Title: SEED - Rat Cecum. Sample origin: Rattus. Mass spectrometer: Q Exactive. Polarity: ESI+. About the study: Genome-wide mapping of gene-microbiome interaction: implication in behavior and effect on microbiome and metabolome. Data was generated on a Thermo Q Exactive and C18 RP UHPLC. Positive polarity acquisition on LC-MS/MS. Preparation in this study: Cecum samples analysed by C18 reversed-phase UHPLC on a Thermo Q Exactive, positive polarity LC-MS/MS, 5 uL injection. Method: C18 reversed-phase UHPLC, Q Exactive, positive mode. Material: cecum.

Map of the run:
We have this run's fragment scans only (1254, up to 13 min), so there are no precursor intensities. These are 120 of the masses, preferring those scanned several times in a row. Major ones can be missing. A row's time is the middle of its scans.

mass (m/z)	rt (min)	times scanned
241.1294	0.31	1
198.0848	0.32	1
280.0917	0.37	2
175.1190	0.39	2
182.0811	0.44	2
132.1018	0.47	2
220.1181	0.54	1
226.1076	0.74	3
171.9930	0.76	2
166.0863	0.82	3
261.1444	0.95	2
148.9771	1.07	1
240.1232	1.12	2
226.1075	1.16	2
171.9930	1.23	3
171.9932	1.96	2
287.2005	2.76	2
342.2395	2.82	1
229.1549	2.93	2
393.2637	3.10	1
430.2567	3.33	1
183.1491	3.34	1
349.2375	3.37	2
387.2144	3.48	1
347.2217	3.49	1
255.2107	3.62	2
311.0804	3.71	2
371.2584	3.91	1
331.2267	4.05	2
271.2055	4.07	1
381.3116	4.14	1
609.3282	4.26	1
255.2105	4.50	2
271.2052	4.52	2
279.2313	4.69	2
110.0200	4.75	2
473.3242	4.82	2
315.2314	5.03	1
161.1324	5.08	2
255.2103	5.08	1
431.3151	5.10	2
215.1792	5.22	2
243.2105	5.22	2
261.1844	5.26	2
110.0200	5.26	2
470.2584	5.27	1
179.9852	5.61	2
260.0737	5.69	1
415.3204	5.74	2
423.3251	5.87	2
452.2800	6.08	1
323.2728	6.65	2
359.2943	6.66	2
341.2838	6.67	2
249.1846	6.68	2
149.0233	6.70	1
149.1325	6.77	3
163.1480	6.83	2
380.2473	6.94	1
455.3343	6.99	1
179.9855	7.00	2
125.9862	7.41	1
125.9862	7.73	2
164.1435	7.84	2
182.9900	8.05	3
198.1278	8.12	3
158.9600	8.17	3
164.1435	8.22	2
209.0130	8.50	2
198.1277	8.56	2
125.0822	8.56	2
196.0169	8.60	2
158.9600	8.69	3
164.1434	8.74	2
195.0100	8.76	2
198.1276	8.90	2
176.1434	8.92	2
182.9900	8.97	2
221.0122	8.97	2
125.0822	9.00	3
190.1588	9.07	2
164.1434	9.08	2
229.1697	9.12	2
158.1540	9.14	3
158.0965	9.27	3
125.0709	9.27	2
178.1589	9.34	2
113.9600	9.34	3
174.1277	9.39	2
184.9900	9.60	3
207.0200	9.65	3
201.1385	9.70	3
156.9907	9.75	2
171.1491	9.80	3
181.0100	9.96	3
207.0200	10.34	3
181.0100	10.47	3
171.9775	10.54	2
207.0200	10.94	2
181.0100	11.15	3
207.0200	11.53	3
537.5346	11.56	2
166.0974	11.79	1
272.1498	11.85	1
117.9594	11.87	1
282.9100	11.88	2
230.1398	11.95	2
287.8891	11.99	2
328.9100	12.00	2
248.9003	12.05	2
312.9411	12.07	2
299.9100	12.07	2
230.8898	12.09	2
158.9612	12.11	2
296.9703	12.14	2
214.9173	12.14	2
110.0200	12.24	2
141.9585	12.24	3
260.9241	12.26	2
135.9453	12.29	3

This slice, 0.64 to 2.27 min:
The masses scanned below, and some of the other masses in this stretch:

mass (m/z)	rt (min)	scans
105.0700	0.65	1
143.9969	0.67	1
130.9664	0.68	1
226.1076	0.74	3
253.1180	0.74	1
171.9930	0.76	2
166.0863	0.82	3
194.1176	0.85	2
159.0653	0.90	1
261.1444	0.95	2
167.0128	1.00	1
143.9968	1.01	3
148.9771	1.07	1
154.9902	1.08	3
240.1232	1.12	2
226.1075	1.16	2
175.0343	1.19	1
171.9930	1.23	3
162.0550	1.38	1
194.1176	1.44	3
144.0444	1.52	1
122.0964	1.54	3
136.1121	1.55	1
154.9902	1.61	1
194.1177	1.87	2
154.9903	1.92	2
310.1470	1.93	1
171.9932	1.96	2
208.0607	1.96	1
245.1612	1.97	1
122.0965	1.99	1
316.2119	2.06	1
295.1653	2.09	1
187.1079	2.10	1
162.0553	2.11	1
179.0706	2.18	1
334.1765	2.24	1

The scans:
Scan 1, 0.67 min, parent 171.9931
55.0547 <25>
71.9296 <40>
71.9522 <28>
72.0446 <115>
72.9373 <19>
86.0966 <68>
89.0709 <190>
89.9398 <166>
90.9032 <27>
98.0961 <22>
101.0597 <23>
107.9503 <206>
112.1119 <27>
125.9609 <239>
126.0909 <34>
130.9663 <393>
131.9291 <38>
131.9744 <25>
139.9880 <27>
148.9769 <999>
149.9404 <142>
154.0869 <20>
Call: Likely inorganic or metal-containing ion.

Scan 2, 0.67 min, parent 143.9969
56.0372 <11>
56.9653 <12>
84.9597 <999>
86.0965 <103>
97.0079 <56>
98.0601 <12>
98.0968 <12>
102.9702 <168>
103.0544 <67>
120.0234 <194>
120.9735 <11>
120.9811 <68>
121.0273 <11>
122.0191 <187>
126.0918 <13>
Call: Likely inorganic or metal-containing ion. This scan alone may not settle the call.

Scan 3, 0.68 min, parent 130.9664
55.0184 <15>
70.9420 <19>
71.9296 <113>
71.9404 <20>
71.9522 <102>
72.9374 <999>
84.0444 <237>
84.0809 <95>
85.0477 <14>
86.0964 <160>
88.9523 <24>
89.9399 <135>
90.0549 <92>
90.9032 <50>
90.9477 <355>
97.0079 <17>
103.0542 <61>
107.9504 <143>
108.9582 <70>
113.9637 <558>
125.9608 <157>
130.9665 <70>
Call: Likely inorganic or metal-containing ion.

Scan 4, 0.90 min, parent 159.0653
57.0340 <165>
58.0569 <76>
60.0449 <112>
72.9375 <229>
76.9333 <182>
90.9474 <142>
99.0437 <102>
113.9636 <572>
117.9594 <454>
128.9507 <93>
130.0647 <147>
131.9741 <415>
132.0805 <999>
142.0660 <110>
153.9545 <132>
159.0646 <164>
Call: Neutral losses: C2H4O2 to 99.0437. Fragments with one fitting formula: 99.0437 C5H7O2+, 57.0340 C3H5O+.

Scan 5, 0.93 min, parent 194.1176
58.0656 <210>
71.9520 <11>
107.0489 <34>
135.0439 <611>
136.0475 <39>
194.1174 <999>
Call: Neutral losses: C3H9N to 135.0439. Tentatively (4-carboxyphenyl)methyl-trimethylazanium, C[N+](C)(C)Cc1ccc(C(=O)O)cc1 (C11H16NO2, [M]+).
Possible structures for C11H16NO2 [M]+ (probability): (4-carboxyphenyl)methyl-trimethylazanium, C[N+](C)(C)Cc1ccc(C(=O)O)cc1, p=0.58 | (3-carboxyphenyl)methyl-trimethylazanium, C[N+](C)(C)Cc1cccc(C(=O)O)c1, p=0.06 | something else, p=0.36

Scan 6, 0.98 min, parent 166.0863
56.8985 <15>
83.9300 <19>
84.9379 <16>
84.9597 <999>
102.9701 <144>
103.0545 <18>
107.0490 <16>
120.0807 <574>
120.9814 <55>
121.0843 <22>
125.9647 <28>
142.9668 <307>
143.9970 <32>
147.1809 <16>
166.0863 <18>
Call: Neutral losses: CH2O2 to 120.0807. The ion is C9H12NO2+. Much of the strong signal is not assigned to this ion.

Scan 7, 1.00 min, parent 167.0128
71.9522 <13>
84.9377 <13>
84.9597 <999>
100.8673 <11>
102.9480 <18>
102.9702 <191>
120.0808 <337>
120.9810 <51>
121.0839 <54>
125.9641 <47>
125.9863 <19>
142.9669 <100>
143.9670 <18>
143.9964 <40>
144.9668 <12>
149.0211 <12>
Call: Reads as calcium adduct ion (CaC5H7N2O2+).

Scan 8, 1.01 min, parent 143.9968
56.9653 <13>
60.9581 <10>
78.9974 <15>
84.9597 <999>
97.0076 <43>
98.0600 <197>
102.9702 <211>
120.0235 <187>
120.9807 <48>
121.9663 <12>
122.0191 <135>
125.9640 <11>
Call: Likely inorganic or metal-containing ion. This scan alone may not settle the call.

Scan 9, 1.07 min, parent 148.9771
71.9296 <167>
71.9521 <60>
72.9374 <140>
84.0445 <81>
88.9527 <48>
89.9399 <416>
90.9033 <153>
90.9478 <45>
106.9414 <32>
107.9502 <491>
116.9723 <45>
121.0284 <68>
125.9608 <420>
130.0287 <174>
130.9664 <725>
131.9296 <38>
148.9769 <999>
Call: Likely inorganic or metal-containing ion.

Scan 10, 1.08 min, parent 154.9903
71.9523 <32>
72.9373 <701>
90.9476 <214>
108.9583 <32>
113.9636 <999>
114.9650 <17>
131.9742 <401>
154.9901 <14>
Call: Likely inorganic or metal-containing ion.

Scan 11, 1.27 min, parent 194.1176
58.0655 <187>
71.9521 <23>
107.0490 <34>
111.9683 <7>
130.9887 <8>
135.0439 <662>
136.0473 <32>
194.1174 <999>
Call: Neutral losses: C3H9N to 135.0439. Tentatively (4-carboxyphenyl)methyl-trimethylazanium, C[N+](C)(C)Cc1ccc(C(=O)O)cc1 (C11H16NO2, [M]+).
Possible structures for C11H16NO2 [M]+ (probability): (4-carboxyphenyl)methyl-trimethylazanium, C[N+](C)(C)Cc1ccc(C(=O)O)cc1, p=0.58 | (3-carboxyphenyl)methyl-trimethylazanium, C[N+](C)(C)Cc1cccc(C(=O)O)c1, p=0.06 | something else, p=0.36

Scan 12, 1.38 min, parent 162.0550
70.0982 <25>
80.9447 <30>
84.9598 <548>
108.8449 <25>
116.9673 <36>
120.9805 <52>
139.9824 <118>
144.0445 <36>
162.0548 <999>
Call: The ion is C9H8NO2+. This scan alone may not settle the call.

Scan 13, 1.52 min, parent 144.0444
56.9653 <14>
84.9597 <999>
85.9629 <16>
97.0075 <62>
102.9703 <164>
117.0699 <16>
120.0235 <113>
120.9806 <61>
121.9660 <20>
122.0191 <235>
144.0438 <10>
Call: Ion formula probably C9H6NO+. This ion alone may not settle the call. Much of the strong signal is not assigned to this ion.

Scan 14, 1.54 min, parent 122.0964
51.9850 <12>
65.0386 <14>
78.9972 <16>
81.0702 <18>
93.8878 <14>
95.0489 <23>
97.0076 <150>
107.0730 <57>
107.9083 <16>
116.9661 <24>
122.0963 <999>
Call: Ion formula probably C8H12N+.

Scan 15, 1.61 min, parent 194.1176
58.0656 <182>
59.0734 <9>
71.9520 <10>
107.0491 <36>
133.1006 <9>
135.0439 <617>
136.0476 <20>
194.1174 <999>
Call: Neutral losses: C3H9N to 135.0439. Tentatively (4-carboxyphenyl)methyl-trimethylazanium, C[N+](C)(C)Cc1ccc(C(=O)O)cc1 (C11H16NO2, [M]+).
Possible structures for C11H16NO2 [M]+ (probability): (4-carboxyphenyl)methyl-trimethylazanium, C[N+](C)(C)Cc1ccc(C(=O)O)cc1, p=0.58 | (3-carboxyphenyl)methyl-trimethylazanium, C[N+](C)(C)Cc1cccc(C(=O)O)c1, p=0.06 | something else, p=0.36

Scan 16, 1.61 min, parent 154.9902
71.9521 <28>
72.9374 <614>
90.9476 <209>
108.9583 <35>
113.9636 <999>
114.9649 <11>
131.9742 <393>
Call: Likely inorganic or metal-containing ion.

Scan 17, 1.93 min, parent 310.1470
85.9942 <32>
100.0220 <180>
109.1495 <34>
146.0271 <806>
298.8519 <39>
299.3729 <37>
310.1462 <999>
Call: Ion formula probably C16H24NO3S+. This scan alone may not settle the call.
Possible structures for C16H23NO3S [M+H]+ (probability): CCC(C)(C)c1ccc(OCC2NC(C(=O)O)CS2)cc1, p=0.24 | Cc1ccc(C(C)(C)C)c(OCC2NC(C(=O)O)CS2)c1, p=0.07 | something else, p=0.69

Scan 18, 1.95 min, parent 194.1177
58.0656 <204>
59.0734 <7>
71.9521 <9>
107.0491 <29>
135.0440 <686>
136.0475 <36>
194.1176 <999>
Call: Neutral losses: C3H9N to 135.0440. Peaks explained: 135.0440 C8H7O2+, 107.0491 C7H7O+, 58.0656 C3H8N+. Tentatively (4-carboxyphenyl)methyl-trimethylazanium, C[N+](C)(C)Cc1ccc(C(=O)O)cc1 (C11H16NO2, [M]+).
Possible structures for C11H16NO2 [M]+ (probability): (4-carboxyphenyl)methyl-trimethylazanium, C[N+](C)(C)Cc1ccc(C(=O)O)cc1, p=0.58 | (3-carboxyphenyl)methyl-trimethylazanium, C[N+](C)(C)Cc1cccc(C(=O)O)c1, p=0.06 | something else, p=0.36

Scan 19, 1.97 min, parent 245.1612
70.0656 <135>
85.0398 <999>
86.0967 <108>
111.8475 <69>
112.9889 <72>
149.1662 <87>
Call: Fragments with one fitting formula: 86.0967 C5H12N+, 85.0398 C3H5N2O+, 70.0656 C4H8N+. Candidate ion formulas, none certain: C10H21N4O3+, score 0.12.

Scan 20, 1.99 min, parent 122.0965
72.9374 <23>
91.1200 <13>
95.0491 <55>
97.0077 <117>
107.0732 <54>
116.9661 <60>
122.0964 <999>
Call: Ion formula probably C8H12N+.

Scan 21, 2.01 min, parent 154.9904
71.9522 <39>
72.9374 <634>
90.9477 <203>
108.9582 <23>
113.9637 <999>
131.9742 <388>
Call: Likely inorganic or metal-containing ion.

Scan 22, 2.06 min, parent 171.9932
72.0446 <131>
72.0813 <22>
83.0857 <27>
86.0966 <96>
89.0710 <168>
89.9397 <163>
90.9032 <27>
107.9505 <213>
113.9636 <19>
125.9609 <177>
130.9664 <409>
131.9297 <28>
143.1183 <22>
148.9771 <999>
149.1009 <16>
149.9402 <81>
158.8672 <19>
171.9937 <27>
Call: Likely inorganic or metal-containing ion.

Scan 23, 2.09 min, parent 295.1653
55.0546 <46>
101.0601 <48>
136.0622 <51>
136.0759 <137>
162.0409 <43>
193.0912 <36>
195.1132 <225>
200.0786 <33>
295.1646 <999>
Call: The ion is C15H23N2O4+. This scan alone may not settle the call.

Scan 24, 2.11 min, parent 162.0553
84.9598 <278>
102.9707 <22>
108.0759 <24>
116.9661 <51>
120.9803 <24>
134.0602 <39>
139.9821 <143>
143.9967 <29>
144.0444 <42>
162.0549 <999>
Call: Reads as magnesium adduct ion (MgC3H12N3OS+).

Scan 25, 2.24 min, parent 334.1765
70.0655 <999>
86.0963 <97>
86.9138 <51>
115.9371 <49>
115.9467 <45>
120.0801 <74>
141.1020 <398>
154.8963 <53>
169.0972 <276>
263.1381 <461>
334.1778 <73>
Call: Likely Ala-Pro-Phe, CC(N)C(=O)N1CCCC1C(=O)NC(Cc1ccccc1)C(=O)O or a close isomer (C17H23N3O4, [M+H]+). Likely class: Polypeptides.

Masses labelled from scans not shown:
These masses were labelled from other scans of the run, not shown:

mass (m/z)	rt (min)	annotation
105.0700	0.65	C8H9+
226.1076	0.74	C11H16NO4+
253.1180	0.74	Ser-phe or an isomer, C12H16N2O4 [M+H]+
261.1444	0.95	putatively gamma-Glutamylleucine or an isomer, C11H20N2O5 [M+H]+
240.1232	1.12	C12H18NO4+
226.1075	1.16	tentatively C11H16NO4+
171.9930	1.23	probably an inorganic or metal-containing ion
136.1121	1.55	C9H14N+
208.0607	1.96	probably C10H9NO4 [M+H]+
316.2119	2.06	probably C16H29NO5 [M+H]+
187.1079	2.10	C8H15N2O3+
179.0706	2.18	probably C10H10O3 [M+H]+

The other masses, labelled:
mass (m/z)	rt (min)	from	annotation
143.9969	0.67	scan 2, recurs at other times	probably an inorganic or metal-containing ion (perhaps background, or a peak's tail)
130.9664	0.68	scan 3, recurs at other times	probably an inorganic or metal-containing ion (perhaps background, or a peak's tail)
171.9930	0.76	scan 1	probably an inorganic or metal-containing ion
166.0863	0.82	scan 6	probably C9H12NO2+ (the spectrum may be mixed)
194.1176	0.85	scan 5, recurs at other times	tentatively (4-carboxyphenyl)methyl-trimethylazanium, C11H16NO2 [M]+, usually a lab contaminant (perhaps background, or a peak's tail)
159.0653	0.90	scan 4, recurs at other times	unknown (perhaps background, or a peak's tail)
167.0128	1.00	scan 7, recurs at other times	probably a calcium adduct ion (perhaps background, or a peak's tail)
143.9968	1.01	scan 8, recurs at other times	probably an inorganic or metal-containing ion (perhaps background, or a peak's tail)
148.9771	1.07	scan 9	probably an inorganic or metal-containing ion
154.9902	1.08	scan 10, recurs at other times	probably an inorganic or metal-containing ion (perhaps background, or a peak's tail)
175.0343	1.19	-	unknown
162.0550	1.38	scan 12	probably C9H8NO2+
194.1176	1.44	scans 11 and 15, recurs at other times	tentatively (4-carboxyphenyl)methyl-trimethylazanium, C11H16NO2 [M]+, usually a lab contaminant (perhaps background, or a peak's tail)
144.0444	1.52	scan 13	tentatively C9H6NO+ (the spectrum may be mixed)
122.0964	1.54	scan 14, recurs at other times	tentatively C8H12N+ (perhaps background, or a peak's tail)
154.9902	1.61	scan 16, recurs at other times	probably an inorganic or metal-containing ion (perhaps background, or a peak's tail)
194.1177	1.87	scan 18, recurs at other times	tentatively (4-carboxyphenyl)methyl-trimethylazanium, C11H16NO2 [M]+, usually a lab contaminant (perhaps background, or a peak's tail)
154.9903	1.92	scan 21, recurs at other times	probably an inorganic or metal-containing ion (perhaps background, or a peak's tail)
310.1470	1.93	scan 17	tentatively C16H24NO3S+
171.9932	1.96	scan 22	probably an inorganic or metal-containing ion
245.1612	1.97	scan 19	unknown
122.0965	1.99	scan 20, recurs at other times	tentatively C8H12N+ (perhaps background, or a peak's tail)
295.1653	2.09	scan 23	probably C15H23N2O4+
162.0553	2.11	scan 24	probably a magnesium adduct ion
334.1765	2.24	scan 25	likely Ala-Pro-Phe or an isomer, C17H23N3O4 [M+H]+